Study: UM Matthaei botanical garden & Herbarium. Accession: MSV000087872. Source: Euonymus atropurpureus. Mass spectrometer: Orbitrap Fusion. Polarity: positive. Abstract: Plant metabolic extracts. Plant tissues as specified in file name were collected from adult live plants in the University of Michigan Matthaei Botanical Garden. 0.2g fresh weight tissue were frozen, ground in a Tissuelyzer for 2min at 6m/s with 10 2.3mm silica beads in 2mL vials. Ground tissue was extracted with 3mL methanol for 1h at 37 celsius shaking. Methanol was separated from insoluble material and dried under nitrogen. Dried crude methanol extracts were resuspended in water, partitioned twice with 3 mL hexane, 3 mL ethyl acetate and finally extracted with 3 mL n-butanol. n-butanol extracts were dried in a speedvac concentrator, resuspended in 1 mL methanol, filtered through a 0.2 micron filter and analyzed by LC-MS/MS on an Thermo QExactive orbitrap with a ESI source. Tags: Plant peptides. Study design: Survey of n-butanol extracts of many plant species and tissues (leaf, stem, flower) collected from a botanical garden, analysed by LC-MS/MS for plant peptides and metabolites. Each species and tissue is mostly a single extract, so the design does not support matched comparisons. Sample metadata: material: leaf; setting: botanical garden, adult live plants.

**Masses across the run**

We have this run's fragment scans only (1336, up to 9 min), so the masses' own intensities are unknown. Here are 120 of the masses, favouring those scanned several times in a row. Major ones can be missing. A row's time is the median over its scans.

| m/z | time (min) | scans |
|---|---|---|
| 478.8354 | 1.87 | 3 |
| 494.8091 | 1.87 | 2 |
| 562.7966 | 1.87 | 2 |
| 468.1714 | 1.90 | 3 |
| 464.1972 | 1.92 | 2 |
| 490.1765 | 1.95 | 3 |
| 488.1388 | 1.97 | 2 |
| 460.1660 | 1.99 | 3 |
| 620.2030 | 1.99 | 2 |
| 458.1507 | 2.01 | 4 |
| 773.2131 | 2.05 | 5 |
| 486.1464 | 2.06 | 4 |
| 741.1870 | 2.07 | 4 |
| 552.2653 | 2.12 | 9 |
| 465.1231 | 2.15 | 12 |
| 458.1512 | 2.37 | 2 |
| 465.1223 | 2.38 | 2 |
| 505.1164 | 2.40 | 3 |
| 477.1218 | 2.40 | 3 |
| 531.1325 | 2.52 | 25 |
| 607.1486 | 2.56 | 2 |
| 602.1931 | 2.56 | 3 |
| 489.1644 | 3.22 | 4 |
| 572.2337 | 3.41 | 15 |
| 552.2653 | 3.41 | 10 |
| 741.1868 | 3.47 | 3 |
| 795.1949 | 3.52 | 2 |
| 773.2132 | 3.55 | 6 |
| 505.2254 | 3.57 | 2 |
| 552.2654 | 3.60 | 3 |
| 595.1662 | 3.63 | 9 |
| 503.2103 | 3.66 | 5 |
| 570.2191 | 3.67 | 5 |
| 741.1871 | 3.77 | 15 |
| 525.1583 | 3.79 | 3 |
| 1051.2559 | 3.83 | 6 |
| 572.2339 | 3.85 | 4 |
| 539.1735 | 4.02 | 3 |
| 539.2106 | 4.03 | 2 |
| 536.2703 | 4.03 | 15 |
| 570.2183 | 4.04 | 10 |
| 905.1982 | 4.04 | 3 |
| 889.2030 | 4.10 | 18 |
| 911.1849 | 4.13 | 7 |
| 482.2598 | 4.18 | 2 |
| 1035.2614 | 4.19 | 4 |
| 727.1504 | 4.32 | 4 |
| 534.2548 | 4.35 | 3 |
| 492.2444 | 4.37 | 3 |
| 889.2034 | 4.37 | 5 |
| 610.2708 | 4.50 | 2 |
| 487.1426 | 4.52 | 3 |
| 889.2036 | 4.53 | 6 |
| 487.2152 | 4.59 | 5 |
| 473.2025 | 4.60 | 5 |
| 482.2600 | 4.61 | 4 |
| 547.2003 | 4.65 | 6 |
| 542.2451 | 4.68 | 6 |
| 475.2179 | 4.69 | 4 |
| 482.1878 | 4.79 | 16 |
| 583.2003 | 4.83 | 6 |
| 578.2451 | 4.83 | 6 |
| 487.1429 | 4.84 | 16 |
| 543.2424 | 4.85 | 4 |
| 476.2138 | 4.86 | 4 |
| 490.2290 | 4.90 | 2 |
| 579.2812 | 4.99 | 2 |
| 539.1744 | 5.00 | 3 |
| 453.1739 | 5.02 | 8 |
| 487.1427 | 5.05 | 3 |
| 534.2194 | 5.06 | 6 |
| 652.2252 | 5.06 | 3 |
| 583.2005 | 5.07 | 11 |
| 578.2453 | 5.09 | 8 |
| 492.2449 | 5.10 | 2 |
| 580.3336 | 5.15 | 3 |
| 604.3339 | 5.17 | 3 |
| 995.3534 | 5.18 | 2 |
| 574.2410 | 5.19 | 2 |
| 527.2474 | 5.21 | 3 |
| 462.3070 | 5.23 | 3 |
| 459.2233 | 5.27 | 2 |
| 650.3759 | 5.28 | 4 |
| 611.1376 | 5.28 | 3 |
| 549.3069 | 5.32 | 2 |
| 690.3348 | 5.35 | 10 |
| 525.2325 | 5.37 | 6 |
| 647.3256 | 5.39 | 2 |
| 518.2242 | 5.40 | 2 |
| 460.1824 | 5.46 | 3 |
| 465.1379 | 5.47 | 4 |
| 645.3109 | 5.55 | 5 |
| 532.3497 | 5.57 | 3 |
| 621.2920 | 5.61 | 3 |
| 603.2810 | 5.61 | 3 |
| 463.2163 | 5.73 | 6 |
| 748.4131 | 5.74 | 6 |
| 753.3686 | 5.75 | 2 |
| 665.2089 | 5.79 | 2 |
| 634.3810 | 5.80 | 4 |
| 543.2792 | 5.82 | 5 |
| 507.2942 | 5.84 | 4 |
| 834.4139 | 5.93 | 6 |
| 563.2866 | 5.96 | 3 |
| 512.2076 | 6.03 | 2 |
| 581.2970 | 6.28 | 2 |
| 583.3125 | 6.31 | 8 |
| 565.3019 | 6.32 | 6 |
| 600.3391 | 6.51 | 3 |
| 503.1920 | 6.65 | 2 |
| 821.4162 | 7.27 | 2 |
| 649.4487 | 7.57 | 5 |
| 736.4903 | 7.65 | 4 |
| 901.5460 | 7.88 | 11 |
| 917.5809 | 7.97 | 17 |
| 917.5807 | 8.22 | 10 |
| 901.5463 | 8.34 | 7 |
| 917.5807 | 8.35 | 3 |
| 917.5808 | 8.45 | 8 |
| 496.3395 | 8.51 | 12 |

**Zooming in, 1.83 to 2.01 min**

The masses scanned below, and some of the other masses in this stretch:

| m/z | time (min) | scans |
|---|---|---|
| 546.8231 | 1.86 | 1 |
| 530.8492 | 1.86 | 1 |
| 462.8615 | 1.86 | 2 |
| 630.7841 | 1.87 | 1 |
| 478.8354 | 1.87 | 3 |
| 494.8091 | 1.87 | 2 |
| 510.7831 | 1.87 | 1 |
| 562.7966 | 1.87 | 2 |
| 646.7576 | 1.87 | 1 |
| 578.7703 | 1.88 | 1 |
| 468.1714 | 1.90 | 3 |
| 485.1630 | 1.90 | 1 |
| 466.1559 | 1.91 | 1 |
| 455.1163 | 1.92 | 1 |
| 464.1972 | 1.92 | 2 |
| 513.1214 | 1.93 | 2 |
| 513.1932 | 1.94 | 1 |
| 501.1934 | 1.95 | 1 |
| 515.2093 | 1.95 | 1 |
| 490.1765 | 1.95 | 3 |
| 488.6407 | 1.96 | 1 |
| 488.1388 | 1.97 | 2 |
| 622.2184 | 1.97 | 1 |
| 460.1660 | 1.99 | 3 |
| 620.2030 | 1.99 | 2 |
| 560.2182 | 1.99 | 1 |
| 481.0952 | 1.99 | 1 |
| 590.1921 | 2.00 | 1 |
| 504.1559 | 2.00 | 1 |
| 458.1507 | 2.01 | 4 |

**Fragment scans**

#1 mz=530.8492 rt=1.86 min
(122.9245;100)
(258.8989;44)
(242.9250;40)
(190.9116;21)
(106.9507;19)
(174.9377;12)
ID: Likely inorganic or metal-containing ion. (p = 0.80)

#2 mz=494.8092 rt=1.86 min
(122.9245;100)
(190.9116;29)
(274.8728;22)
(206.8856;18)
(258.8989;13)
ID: Likely inorganic or metal-containing ion. (p = 0.80)

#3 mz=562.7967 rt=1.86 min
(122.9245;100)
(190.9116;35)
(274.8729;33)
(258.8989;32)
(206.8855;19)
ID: Likely inorganic or metal-containing ion. (p = 0.80)

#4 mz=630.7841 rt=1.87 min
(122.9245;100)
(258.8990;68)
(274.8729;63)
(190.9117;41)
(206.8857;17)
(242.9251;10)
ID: Likely inorganic or metal-containing ion. (p = 0.80)

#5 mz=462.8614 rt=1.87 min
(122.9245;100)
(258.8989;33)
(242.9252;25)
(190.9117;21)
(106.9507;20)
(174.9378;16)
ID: Likely inorganic or metal-containing ion. (p = 0.80)

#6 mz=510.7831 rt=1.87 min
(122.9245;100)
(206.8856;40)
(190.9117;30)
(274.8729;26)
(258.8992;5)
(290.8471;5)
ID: Likely inorganic or metal-containing ion. (p = 0.80)

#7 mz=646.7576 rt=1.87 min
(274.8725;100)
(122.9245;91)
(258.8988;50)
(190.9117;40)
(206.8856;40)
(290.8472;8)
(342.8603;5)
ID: Likely inorganic or metal-containing ion. (p = 0.80)

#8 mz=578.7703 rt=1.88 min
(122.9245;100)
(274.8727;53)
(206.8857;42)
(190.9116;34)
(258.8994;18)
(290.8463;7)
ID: Likely inorganic or metal-containing ion. (p = 0.80)

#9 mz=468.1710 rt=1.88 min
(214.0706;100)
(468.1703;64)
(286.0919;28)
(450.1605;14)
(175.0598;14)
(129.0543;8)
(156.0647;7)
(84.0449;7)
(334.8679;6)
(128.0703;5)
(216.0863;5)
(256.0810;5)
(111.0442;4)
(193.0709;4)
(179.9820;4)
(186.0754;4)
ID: Ion formula probably C18H30NO13+. A better scan would help confirm this. (p = 0.89).
Annotated peaks:
111.0442: C6H7O2+
129.0543: C6H9O3+
156.0647: C7H10NO3+
175.0598: C7H11O5+
186.0754: C8H12NO4+
193.0709: C7H13O6+
214.0706: C9H12NO5+
216.0863: C9H14NO5+
256.0810: C11H14NO6+
286.0919: C12H16NO7+
450.1605: C18H28NO12+
468.1703: C18H30NO13+ precursor

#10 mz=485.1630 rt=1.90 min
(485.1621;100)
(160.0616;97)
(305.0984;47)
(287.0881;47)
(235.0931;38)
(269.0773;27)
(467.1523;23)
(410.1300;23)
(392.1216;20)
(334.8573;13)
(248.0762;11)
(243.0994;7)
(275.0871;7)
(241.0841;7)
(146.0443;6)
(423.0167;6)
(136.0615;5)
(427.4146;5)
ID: The ion is C20H30NaO12+. This ion alone may not settle the call.

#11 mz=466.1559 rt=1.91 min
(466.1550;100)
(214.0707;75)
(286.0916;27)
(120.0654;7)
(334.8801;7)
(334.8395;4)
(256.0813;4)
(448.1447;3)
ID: Ion formula probably C18H28NO13+. (p = 0.79).
Annotated peaks:
120.0654: C4H10NO3+
214.0707: C9H12NO5+
256.0813: C11H14NO6+
286.0916: C12H16NO7+
448.1447: C18H26NO12+
466.1550: C18H28NO13+ precursor

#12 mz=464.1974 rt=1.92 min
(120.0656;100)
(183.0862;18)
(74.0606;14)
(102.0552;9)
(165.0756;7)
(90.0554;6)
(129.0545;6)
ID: Ranked ion formulas (unconfirmed): C16H34NO14+, score 0.89. If C16H34NO14+: peaks explained: 183.0862 C6H15O6+, 165.0756 C6H13O5+, 129.0545 C6H9O3+. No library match.

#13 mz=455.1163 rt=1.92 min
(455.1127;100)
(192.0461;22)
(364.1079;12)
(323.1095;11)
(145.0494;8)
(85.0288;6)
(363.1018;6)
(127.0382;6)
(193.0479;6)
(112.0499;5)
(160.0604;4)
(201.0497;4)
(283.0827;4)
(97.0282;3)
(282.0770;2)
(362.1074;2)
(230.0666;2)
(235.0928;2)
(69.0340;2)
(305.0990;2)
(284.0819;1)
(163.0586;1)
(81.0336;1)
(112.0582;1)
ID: Small ions: 112.0499 C4H6N3O+, 85.0288 C4H5O2+, 81.0336 C5H5O+, 69.0340 C4H5O+. No confident formula. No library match.

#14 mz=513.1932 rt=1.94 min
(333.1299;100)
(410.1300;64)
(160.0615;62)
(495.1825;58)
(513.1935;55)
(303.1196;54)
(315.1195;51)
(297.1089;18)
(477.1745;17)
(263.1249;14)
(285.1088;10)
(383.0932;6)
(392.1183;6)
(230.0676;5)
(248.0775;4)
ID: C22H34NaO12+; most likely C22H34O12 as [M+Na]+. No structure assigned. This ion alone may not settle the call. (p = 0.80).
Annotated peaks:
263.1249: C13H20NaO4+
285.1088: C15H18NaO4+
303.1196: C15H20NaO5+
315.1195: C16H20NaO5+
333.1299: C16H22NaO6+
495.1825: C22H32NaO11+
513.1935: C22H34NaO12+ precursor

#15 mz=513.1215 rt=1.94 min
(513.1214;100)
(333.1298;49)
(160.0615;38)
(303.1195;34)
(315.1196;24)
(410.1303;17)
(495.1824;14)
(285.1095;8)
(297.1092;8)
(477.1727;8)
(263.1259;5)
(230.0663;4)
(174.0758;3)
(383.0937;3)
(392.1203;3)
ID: Ion formula probably C20H26NaO14+. This ion alone may not settle the call. (p = 0.52).
Annotated peaks:
263.1259: C13H20NaO4+
285.1095: C15H18NaO4+
297.1092: C16H18NaO4+
303.1195: C15H20NaO5+
315.1196: C16H20NaO5+
333.1298: C16H22NaO6+
383.0937: C15H20NaO10+
513.1214: C20H26NaO14+ precursor

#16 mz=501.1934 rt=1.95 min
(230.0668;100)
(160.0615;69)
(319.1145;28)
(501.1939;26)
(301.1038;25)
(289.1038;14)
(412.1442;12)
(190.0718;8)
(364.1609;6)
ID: The ion is C21H34NaO12+. A better scan would help confirm this. Some main peaks are unassigned, so the spectrum may be mixed.

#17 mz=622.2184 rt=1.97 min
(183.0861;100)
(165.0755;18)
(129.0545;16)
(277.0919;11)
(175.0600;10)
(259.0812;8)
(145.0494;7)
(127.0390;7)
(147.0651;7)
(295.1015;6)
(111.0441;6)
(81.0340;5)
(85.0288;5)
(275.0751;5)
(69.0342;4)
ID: Ranked ion formulas (unconfirmed): C22H40NO19+, score 0.89. If C22H40NO19+: peaks explained: 295.1015 C11H19O9+, 277.0919 C11H17O8+, 275.0751 C11H15O8+, 259.0812 C11H15O7+, 183.0861 C6H15O6+, 175.0600 C7H11O5+, 165.0755 C6H13O5+, 147.0651 C6H11O4+, 145.0494 C6H9O4+, 129.0545 C6H9O3+, 127.0390 C6H7O3+, 111.0441 C6H7O2+, 85.0288 C4H5O2+, 81.0340 C5H5O+, 69.0342 C4H5O+. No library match.

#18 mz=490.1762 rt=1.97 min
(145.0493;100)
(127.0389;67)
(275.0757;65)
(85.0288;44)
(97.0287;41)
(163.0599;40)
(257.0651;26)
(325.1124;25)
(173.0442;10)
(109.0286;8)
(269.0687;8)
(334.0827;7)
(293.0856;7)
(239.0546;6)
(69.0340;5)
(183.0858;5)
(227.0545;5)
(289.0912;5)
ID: C17H32NO15+; most likely C17H28O15 as [M+NH4]+. No structure assigned. (p = 0.99).
Annotated peaks:
69.0340: C4H5O+
85.0288: C4H5O2+
97.0287: C5H5O2+
109.0286: C6H5O2+
127.0389: C6H7O3+
145.0493: C6H9O4+
163.0599: C6H11O5+
173.0442: C7H9O5+
183.0858: C6H15O6+
227.0545: C10H11O6+
239.0546: C11H11O6+
257.0651: C11H13O7+
293.0856: C11H17O9+
325.1124: C12H21O10+

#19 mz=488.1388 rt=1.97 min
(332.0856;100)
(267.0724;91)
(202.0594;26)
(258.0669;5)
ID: Ion formula probably C18H27NNaO13+. This ion alone may not settle the call. (p = 0.66).
Annotated peaks:
202.0594: C10H11NaO3+•
267.0724: C9H15O9+

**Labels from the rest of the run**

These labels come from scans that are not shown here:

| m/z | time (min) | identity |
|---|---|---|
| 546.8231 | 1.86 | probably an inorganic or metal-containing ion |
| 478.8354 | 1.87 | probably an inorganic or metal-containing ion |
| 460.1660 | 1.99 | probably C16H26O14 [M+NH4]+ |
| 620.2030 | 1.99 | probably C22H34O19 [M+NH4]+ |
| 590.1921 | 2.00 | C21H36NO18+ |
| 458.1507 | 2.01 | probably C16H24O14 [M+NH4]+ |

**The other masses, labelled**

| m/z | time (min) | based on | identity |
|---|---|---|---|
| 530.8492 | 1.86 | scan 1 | probably an inorganic or metal-containing ion |
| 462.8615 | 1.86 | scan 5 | probably an inorganic or metal-containing ion |
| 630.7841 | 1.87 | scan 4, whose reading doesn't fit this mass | unknown |
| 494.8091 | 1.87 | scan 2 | probably an inorganic or metal-containing ion |
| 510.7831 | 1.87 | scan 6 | probably an inorganic or metal-containing ion |
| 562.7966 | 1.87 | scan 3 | probably an inorganic or metal-containing ion |
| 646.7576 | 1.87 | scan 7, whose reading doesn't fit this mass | unknown |
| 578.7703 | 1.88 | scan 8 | probably an inorganic or metal-containing ion |
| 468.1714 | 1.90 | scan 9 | tentatively C18H30NO13+ |
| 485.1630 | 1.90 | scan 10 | probably C20H30NaO12+ |
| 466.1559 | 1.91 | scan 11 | tentatively C18H28NO13+ |
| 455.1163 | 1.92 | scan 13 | unknown |
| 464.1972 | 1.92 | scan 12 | unknown |
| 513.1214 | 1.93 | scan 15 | tentatively C20H26NaO14+ |
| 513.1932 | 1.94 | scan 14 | probably C22H34O12 [M+Na]+ |
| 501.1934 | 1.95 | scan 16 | probably C21H34NaO12+ (the spectrum may be mixed) |
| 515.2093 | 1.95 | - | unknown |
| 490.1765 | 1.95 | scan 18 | probably C17H28O15 [M+NH4]+ |
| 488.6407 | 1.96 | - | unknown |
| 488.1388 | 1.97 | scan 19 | tentatively C18H27NNaO13+ |
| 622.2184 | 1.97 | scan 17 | unknown |
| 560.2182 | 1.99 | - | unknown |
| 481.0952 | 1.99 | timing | probably [M+K]+ of the molecule that gives 460.1660 (C16H26O14) |
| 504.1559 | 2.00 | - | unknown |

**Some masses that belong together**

- At 1.99 min, 2 masses probably come from one molecule, C16H26O14: 460.1660 [M+NH4]+ and 481.0952 [M+K]+.